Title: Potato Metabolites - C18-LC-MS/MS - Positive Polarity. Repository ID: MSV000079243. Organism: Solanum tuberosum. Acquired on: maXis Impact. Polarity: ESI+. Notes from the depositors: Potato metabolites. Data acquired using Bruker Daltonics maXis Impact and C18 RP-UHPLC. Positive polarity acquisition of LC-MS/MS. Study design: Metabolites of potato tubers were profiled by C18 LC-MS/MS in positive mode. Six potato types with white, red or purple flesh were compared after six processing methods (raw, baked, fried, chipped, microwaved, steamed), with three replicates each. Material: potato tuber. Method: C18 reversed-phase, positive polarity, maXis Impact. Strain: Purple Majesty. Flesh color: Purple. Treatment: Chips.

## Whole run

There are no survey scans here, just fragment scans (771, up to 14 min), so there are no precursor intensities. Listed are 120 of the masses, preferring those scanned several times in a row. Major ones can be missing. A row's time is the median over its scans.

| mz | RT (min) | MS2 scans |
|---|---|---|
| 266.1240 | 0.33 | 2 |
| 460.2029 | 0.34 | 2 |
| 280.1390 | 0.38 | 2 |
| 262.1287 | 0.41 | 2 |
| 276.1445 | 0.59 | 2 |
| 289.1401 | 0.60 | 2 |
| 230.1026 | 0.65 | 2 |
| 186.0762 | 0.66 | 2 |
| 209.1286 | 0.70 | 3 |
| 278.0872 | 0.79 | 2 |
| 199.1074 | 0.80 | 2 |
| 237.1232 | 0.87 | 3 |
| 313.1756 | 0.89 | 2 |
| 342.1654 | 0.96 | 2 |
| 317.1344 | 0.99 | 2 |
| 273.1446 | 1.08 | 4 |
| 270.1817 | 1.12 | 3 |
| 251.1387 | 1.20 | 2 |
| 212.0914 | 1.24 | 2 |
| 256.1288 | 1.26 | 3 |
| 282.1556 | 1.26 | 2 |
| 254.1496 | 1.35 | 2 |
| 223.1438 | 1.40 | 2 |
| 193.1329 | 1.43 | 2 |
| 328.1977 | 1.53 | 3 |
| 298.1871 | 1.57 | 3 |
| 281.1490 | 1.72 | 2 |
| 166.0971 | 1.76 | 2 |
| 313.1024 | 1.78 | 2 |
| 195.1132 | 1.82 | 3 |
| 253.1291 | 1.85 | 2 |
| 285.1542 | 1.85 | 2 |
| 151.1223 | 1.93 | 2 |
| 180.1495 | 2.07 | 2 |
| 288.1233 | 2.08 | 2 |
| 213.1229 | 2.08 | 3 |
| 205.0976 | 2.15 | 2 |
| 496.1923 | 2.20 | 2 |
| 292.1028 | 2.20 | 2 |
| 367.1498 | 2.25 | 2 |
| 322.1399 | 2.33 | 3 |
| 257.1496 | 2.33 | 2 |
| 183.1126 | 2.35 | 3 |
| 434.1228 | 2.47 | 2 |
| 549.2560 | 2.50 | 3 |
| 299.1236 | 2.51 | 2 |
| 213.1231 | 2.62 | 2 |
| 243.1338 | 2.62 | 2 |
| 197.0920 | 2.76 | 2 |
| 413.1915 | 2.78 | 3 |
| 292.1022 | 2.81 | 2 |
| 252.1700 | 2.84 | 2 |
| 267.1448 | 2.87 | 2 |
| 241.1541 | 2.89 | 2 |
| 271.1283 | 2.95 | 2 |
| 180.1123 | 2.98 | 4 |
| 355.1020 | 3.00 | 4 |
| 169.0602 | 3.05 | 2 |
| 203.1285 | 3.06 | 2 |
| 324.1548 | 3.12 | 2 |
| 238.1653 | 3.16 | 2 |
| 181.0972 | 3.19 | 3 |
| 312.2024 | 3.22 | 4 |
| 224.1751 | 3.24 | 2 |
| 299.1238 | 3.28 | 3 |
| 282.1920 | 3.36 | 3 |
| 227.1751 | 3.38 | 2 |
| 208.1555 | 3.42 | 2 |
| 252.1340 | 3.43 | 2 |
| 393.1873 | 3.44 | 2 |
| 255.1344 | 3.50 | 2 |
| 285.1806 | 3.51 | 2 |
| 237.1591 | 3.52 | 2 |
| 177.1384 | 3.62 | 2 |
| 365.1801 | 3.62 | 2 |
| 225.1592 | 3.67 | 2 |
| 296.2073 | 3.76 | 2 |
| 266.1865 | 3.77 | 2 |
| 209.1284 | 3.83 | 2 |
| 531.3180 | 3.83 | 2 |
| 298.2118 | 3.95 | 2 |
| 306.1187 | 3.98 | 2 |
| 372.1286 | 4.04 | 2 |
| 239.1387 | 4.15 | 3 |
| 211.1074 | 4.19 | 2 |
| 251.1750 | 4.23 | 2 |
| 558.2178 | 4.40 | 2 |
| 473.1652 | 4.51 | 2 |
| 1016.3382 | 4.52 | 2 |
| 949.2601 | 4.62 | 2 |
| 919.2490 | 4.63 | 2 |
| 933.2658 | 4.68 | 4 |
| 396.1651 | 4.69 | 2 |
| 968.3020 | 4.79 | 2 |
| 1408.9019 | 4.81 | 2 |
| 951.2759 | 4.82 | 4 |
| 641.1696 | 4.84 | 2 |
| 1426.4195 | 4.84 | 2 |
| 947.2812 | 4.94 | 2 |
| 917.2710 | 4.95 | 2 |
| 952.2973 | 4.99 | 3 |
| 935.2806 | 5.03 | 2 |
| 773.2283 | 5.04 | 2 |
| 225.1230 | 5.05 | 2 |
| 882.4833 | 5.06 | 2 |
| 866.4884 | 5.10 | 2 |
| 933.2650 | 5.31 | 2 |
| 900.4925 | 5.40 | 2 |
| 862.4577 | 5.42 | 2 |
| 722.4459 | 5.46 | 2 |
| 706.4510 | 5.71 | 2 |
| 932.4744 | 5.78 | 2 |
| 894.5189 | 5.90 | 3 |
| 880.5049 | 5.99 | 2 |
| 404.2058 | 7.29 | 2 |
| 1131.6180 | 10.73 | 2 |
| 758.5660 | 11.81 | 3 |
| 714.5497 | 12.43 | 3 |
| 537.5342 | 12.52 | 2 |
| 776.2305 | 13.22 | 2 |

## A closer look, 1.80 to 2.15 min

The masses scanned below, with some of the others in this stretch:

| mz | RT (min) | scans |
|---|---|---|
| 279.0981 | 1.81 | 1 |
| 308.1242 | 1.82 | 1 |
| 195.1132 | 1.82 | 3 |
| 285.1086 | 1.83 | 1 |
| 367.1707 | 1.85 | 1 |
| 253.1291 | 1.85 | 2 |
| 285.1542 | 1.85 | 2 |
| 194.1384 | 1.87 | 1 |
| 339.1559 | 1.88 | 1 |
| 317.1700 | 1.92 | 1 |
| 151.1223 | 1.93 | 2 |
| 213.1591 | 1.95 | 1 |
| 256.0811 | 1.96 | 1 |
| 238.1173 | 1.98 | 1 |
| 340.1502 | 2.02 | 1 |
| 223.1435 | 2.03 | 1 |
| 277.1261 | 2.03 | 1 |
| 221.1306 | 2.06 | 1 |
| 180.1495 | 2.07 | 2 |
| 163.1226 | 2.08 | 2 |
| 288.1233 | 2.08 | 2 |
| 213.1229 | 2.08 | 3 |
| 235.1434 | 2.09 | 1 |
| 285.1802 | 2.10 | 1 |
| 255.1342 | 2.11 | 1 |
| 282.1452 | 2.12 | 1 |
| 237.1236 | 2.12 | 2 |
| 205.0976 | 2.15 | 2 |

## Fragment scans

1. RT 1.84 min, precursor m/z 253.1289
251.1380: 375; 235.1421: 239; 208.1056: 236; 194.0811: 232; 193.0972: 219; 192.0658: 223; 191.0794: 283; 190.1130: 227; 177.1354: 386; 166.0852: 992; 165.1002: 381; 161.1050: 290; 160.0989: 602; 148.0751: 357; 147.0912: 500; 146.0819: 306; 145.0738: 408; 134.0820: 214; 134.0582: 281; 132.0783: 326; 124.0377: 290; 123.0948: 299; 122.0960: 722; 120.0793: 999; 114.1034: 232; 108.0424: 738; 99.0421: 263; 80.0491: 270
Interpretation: Formula candidates: C11H17N4O3+ 0.88. If right, neutral C11H16N4O3, [M+H]+. If C11H17N4O3+: assigned product ions: 194.0811 C10H12NO3+, 193.0972 C10H13N2O2+, 192.0658 C10H10NO3+, 166.0852 C9H12NO2+, 148.0751 C9H10NO+, 147.0912 C9H11N2+, 146.0819 C6H12NO3+, 134.0820 C5H12NO3+, 122.0960 C8H12N+, 120.0793 C8H10N+, 80.0491 C5H6N+.

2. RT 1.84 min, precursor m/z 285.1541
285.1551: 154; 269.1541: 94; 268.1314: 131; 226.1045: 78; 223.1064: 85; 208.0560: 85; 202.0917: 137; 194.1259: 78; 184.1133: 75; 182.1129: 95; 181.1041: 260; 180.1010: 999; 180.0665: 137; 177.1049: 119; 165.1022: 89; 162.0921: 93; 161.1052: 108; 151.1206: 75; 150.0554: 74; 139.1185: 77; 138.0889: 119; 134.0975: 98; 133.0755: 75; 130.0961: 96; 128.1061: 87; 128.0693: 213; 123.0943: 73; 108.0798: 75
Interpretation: Formula candidates: C12H21N4O4+ 0.55. If right, neutral C12H20N4O4, [M+H]+. If C12H21N4O4+: peaks explained: 223.1064 C11H15N2O3+, 182.1129 C5H16N3O4+, 180.1010 C10H14NO2+, 180.0665 C9H10NO3+, 165.1022 C9H13N2O+, 162.0921 C10H12NO+, 150.0554 C8H8NO2+, 133.0755 C8H9N2+, 130.0961 C5H12N3O+, 128.1061 C7H14NO+, 108.0798 C7H10N+.

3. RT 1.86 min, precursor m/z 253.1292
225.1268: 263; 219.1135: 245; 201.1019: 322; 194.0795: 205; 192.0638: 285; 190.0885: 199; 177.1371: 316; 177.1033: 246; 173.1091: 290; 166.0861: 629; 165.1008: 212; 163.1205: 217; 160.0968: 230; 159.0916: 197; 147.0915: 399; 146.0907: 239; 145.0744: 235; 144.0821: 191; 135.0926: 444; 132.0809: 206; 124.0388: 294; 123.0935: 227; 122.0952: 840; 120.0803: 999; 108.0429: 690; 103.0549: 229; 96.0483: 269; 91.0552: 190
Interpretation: Formula candidates: C11H17N4O3+ 0.61. If right, neutral C11H16N4O3, [M+H]+. If C11H17N4O3+: peaks explained: 166.0861 C9H12NO2+, 165.1008 C9H13N2O+, 160.0968 C7H14NO3+, 159.0916 C10H11N2+, 147.0915 C9H11N2+, 135.0926 C8H11N2+, 132.0809 C9H10N+, 124.0388 C6H6NO2+, 122.0952 C8H12N+, 120.0803 C8H10N+, 103.0549 C8H7+, 91.0552 C7H7+.

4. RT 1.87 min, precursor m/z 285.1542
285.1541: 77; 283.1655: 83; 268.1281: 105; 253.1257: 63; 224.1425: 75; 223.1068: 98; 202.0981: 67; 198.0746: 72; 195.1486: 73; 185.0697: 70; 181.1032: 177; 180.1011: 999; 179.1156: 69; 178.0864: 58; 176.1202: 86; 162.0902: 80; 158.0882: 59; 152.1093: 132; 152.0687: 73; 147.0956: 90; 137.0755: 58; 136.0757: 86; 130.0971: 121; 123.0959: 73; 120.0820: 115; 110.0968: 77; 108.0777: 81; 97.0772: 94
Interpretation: Precursor loses NH3 to 268.1281. Formula candidates: C12H21N4O4+ 0.51. If right, neutral C12H20N4O4, [M+H]+. If C12H21N4O4+: peaks explained: 268.1281 C12H18N3O4+, 223.1068 C11H15N2O3+, 202.0981 C11H12N3O+, 198.0746 C9H12NO4+, 195.1486 C11H19N2O+, 185.0697 C11H9N2O+, 180.1011 C10H14NO2+, 178.0864 C10H12NO2+, 162.0902 C10H12NO+, 136.0757 C8H10NO+, 130.0971 C5H12N3O+, 110.0968 C7H12N+.

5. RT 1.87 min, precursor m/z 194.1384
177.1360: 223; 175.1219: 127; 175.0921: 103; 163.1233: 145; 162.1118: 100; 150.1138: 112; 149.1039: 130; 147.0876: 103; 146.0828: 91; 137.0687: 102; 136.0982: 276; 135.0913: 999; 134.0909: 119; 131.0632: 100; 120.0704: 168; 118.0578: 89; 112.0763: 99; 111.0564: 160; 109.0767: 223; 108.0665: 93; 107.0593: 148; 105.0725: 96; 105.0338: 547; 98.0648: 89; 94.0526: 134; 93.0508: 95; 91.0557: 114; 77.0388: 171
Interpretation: Precursor loses CH4O to 162.1118. By mass alone: 135.0913 C8H11N2+.

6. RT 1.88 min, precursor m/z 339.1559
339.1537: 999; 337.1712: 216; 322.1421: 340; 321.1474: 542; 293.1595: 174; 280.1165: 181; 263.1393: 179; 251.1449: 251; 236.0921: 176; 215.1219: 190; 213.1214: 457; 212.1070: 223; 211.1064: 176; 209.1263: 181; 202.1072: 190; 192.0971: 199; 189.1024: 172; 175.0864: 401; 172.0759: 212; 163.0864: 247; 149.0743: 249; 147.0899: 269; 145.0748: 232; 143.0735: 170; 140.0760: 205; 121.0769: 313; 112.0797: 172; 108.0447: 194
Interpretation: Likely formula C16H22N2O6 ([M+H]+, ion C16H23N2O6+). This scan alone may not settle the call. Estimated probability 0.72.
Fragment ions:
  108.0447 C6H6NO+
  121.0769 C7H9N2+
  143.0735 C10H9N+•
  145.0748 C9H9N2+
  163.0864 C9H11N2O+
  172.0759 C11H10NO+
  175.0864 C10H11N2O+
  189.1024 C11H13N2O+
  202.1072 C9H16NO4+
  211.1064 C10H15N2O3+
  212.1070 C14H14NO+
  213.1214 C10H17N2O3+
  236.0921 C12H14NO4+
  263.1393 C14H19N2O3+
  280.1165 C14H18NO5+
  339.1537 C16H23N2O6+ (precursor)

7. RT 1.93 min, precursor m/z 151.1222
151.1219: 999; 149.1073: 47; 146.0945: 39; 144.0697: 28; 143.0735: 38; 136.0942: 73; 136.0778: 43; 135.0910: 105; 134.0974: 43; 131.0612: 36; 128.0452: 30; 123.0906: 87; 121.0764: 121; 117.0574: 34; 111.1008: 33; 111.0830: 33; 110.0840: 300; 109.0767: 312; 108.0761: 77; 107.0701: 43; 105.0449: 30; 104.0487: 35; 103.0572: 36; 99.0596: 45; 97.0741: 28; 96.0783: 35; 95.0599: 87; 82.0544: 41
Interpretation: Likely formula C9H14N2 ([M+H]+, ion C9H15N2+). Estimated probability 0.90.
Fragment ions:
  95.0599 C5H7N2+
  109.0767 C6H9N2+
  121.0764 C7H9N2+
  123.0906 C7H11N2+
  135.0910 C8H11N2+
  151.1219 C9H15N2+ (precursor)
Structure candidates for C9H14N2 [M+H]+, most likely first:
  2,5-diethyl-3-methylpyrazine, CCc1cnc(CC)c(C)n1: 0.18
  2-isobutyl-3-methylpyrazine, Cc1nccnc1CC(C)C: 0.09
  Diethylmethyl pyrazine, CCc1ncc(C)nc1CC: 0.09
  none of these: 0.64

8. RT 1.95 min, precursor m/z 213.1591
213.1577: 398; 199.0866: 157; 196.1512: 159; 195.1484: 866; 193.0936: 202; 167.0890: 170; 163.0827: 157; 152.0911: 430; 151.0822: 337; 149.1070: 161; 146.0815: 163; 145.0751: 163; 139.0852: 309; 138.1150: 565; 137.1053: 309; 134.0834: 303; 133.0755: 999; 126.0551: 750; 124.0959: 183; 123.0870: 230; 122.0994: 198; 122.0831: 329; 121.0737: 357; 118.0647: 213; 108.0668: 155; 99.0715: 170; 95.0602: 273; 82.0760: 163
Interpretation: Best ion formula, uncertain: C11H21N2O2+. Estimated probability 0.69.
Fragment ions:
  95.0602 C5H7N2+
  108.0668 C6H8N2+•
  118.0647 C8H8N+
  122.0831 C7H10N2+•
  126.0551 C6H8NO2+
  133.0755 C8H9N2+
  134.0834 C8H10N2+•
  139.0852 C7H11N2O+
  149.1070 C9H13N2+
  195.1484 C11H19N2O+
  213.1577 C11H21N2O2+ (precursor)

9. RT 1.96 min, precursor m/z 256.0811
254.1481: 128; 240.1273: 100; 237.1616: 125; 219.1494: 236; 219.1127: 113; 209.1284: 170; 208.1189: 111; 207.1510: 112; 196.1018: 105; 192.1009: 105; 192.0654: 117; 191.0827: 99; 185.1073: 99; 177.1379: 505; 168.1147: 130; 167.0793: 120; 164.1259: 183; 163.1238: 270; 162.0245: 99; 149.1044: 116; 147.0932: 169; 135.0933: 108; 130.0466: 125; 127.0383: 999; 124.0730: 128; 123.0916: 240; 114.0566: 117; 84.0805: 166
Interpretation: Best ion formula, uncertain: C11H14NO6+. Some main peaks are unassigned, so the spectrum may be mixed.

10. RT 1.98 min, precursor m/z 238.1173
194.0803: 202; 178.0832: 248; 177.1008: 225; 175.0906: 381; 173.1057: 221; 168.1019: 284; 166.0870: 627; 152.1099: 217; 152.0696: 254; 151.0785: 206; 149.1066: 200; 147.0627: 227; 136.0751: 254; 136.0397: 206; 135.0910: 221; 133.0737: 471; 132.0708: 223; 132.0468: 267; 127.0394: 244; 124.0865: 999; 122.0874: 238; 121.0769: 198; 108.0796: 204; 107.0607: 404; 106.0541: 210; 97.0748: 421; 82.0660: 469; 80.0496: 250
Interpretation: By mass alone: 149.1066 C9H13N2+, 135.0910 C8H11N2+, 127.0394 C6H7O3+, 82.0660 C5H8N+, 80.0496 C5H6N+. Formula candidates: C11H16N3O3+ 0.29.

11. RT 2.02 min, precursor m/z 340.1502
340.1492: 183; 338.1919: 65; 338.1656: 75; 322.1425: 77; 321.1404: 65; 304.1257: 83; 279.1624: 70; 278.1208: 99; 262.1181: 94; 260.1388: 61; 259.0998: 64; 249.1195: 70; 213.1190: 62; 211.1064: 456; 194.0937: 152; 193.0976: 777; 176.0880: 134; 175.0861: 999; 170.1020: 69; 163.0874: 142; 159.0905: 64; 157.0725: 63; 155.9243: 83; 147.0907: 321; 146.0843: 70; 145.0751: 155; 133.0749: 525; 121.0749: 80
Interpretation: Likely formula C15H21N3O6 ([M+H]+, ion C15H22N3O6+). Estimated probability 0.82.
Fragment ions:
  121.0749 C7H9N2+
  133.0749 C8H9N2+
  145.0751 C9H9N2+
  147.0907 C9H11N2+
  159.0905 C10H11N2+
  163.0874 C9H11N2O+
  175.0861 C10H11N2O+
  193.0976 C10H13N2O2+
  194.0937 C11H14O3+•
  211.1064 C10H15N2O3+
  260.1388 C14H18N3O2+
  262.1181 C13H16N3O3+
  340.1492 C15H22N3O6+ (precursor)

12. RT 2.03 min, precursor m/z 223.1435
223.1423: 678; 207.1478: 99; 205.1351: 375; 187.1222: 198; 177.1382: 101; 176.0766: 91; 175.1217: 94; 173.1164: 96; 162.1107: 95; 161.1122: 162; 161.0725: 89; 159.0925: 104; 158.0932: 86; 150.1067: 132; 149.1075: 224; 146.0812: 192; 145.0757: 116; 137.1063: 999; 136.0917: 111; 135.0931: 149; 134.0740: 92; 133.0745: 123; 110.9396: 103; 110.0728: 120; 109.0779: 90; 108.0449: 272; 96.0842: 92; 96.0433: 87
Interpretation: Best ion formula, uncertain: C12H19N2O2+. Estimated probability 0.90.
Fragment ions:
  96.0433 C5H6NO+
  108.0449 C6H6NO+
  137.1063 C8H13N2+
  145.0757 C9H9N2+
  149.1075 C9H13N2+
  159.0925 C10H11N2+
  175.1217 C11H15N2+
  177.1382 C11H17N2+
  187.1222 C12H15N2+
  223.1423 C12H19N2O2+ (precursor)

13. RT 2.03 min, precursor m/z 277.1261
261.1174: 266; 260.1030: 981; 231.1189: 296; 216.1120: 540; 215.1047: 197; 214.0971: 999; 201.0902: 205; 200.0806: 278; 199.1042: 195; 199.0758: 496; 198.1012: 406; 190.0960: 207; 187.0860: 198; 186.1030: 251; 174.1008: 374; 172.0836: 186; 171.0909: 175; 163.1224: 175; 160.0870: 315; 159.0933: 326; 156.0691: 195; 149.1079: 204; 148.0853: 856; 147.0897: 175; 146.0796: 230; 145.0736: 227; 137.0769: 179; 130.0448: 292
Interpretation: Precursor loses CH2O2 to 231.1189. By mass alone: 146.0796 C6H12NO3+.

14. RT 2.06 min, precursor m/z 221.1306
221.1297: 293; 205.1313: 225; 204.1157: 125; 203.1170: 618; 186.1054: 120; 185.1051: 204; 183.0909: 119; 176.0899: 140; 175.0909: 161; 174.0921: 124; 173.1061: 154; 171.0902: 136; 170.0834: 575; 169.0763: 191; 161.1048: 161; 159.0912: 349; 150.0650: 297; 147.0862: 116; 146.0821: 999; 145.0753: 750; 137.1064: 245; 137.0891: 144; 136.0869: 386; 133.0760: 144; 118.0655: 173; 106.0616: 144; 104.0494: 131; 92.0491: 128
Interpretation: By mass alone: 118.0655 C8H8N+.

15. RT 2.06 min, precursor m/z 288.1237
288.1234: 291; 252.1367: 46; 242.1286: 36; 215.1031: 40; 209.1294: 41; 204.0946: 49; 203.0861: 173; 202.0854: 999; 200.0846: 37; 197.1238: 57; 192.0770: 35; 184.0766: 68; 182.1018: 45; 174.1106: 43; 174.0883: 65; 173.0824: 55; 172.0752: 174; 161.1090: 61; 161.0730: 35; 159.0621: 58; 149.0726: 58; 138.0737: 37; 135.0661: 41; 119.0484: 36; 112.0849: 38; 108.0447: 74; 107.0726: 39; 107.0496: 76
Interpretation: Likely formula C16H17NO4 ([M+H]+, ion C16H18NO4+). Estimated probability 0.81.
Fragment ions:
  107.0496 C7H7O+
  108.0447 C6H6NO+
  135.0661 C5H11O4+
  172.0752 C11H10NO+
  184.0766 C12H10NO+
  202.0854 C12H12NO2+
  288.1234 C16H18NO4+ (precursor)

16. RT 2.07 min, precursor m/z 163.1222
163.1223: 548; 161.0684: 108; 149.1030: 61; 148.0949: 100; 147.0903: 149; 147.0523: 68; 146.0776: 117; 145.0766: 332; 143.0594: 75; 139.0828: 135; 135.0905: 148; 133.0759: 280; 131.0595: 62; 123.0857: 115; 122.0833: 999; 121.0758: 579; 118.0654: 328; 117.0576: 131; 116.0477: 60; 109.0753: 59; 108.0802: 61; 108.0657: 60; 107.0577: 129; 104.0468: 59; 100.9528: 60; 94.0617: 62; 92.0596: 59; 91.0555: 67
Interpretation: Likely formula C10H14N2 ([M+H]+, ion C10H15N2+). Estimated probability 0.85.
Fragment ions:
  108.0802 C7H10N+
  109.0753 C6H9N2+
  117.0576 C8H7N+•
  118.0654 C8H8N+
  121.0758 C7H9N2+
  122.0833 C7H10N2+•
  133.0759 C8H9N2+
  135.0905 C8H11N2+
  147.0903 C9H11N2+
  163.1223 C10H15N2+ (precursor)

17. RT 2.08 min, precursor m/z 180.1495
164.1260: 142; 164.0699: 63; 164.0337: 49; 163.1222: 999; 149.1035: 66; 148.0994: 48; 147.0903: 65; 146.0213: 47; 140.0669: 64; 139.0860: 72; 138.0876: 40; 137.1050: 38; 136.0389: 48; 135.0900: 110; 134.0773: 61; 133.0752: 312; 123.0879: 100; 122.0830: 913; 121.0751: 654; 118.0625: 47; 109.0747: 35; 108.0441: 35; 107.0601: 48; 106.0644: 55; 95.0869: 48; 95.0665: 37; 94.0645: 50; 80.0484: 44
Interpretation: Elutes with scan 16, and together they fit one molecule, C10H14N2, as [M+H]+ there and [M+NH4]+ here. That would make the ion C10H18N3+.
Fragment ions:
  80.0484 C5H6N+
  94.0645 C6H8N+
  106.0644 C7H8N+
  107.0601 C6H7N2+
  121.0751 C7H9N2+
  122.0830 C7H10N2+•
  163.1222 C10H15N2+

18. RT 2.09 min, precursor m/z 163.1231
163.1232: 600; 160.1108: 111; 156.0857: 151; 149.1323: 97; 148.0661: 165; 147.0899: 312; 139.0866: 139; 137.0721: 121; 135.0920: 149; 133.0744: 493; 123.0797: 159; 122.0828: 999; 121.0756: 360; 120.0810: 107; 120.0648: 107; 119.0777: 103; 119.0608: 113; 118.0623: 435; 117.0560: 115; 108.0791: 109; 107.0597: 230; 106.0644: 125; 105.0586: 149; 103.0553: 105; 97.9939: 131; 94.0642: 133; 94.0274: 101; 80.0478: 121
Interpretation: Likely formula C10H14N2 ([M+H]+, ion C10H15N2+).

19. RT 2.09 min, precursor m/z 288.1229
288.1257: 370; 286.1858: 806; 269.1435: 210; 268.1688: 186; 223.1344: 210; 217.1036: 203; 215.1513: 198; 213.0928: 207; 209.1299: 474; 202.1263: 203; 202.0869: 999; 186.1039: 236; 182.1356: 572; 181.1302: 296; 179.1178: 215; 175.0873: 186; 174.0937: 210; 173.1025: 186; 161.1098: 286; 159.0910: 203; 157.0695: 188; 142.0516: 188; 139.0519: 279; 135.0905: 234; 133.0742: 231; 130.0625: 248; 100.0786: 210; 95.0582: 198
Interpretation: Likely formula C16H17NO4 ([M+H]+, ion C16H18NO4+). Some main peaks are unassigned, so the spectrum may be mixed.

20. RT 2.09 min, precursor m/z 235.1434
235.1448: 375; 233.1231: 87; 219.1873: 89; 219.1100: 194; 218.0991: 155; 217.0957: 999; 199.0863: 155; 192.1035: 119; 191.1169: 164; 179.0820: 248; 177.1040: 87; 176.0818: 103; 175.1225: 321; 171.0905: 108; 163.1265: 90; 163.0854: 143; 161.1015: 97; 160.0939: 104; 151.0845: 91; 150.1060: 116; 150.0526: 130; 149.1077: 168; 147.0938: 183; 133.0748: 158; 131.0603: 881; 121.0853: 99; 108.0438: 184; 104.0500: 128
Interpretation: Best ion formula, uncertain: C13H19N2O2+. This scan alone may not settle the call. Estimated probability 0.76.
Fragment ions:
  104.0500 C7H6N+
  108.0438 C6H6NO+
  131.0603 C8H7N2+
  133.0748 C8H9N2+
  149.1077 C9H13N2+
  163.0854 C9H11N2O+
  171.0905 C11H11N2+
  175.1225 C11H15N2+
  176.0818 C11H12O2+•
  179.0820 C9H11N2O2+
  191.1169 C11H15N2O+
  235.1448 C13H19N2O2+ (precursor)

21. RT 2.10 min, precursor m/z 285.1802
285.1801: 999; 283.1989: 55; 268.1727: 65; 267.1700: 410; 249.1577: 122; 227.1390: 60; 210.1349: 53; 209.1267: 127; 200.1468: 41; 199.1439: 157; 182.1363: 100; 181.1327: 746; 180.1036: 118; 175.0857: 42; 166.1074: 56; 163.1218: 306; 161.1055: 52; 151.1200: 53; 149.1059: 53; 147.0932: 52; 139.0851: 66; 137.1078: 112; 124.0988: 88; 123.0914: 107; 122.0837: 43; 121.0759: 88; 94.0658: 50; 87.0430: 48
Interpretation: Composition C14H25N2O4+; not identified further. Estimated probability 0.91.
Fragment ions:
  87.0430 C4H7O2+
  94.0658 C6H8N+
  121.0759 C7H9N2+
  123.0914 C7H11N2+
  137.1078 C8H13N2+
  139.0851 C7H11N2O+
  149.1059 C9H13N2+
  163.1218 C10H15N2+
  166.1074 C6H16NO4+
  181.1327 C10H17N2O+
  199.1439 C10H19N2O2+
  209.1267 C11H17N2O2+
  227.1390 C11H19N2O3+
  249.1577 C14H21N2O2+
  267.1700 C14H23N2O3+
  285.1801 C14H25N2O4+ (precursor)

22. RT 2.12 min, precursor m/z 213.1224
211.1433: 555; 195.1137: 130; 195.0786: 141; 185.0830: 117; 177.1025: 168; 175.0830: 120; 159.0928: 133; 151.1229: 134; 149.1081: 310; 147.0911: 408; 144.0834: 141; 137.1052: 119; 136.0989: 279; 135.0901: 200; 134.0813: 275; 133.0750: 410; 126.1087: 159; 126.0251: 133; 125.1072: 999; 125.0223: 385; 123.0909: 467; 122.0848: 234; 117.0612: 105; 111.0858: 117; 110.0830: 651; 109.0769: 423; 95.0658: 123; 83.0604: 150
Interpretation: Best ion formula, uncertain: C10H17N2O3+. Estimated probability 0.58.
Fragment ions:
  83.0604 C4H7N2+
  109.0769 C6H9N2+
  122.0848 C7H10N2+•
  123.0909 C7H11N2+
  125.0223 C6H5O3+
  125.1072 C7H13N2+
  133.0750 C8H9N2+
  134.0813 C5H12NO3+
  136.0989 C8H12N2+•
  147.0911 C9H11N2+
  149.1081 C9H13N2+
  151.1229 C9H15N2+
  177.1025 C10H13N2O+
  195.1137 C10H15N2O2+

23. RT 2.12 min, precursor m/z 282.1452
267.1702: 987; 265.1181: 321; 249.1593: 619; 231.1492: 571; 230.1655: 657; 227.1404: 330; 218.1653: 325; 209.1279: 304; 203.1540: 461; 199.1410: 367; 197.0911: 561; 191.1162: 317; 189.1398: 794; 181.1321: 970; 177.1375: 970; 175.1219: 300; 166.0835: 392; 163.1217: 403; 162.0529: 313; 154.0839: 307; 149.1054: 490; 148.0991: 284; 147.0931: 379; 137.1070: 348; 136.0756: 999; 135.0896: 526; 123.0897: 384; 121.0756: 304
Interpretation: Precursor loses NH3 to 265.1181. By mass alone: 137.1070 C8H13N2+, 121.0756 C7H9N2+.

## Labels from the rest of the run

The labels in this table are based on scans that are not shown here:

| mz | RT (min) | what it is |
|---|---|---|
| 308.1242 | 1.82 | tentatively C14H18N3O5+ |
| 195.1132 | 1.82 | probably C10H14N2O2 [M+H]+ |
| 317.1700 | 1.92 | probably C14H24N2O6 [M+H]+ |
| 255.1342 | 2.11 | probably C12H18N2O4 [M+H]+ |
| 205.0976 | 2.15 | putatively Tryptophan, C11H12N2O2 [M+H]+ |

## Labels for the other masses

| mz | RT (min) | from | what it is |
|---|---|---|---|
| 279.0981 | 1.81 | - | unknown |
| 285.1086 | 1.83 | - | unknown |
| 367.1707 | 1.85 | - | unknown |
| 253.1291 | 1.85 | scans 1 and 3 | unknown |
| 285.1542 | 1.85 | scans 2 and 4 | unknown |
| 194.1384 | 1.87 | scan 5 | unknown |
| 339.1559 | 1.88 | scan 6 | probably C16H22N2O6 [M+H]+ |
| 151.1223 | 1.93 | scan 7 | probably C9H14N2 [M+H]+ |
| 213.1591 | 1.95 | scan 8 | tentatively C11H21N2O2+ |
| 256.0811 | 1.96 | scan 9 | tentatively C11H14NO6+ (the spectrum may be mixed) |
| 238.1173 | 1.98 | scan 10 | unknown |
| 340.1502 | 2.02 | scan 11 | probably C15H21N3O6 [M+H]+ |
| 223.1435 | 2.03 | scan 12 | tentatively C12H19N2O2+ |
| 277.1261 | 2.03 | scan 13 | unknown |
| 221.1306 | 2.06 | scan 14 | unknown |
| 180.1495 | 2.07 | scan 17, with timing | probably [M+NH4]+ of the molecule that gives 163.1226 (C10H14N2) |
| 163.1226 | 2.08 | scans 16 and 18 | probably C10H14N2 [M+H]+ |
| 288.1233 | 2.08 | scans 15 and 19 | probably C16H17NO4 [M+H]+ |
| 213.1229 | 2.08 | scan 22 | tentatively C10H17N2O3+ |
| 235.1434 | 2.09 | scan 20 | tentatively C13H19N2O2+ |
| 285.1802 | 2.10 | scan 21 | C14H25N2O4+ |
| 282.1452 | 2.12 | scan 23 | unknown |
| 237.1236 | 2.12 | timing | probably [M+H-H2O]+ of the molecule that gives 255.1342 (C12H18N2O4) |

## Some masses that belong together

- At 2.08 min, 2 masses probably come from one molecule, C10H14N2: 163.1226 [M+H]+ and 180.1495 [M+NH4]+.
- At 2.11 min, 2 masses probably come from one molecule, C12H18N2O4: 255.1342 [M+H]+ and 237.1236 [M+H-H2O]+.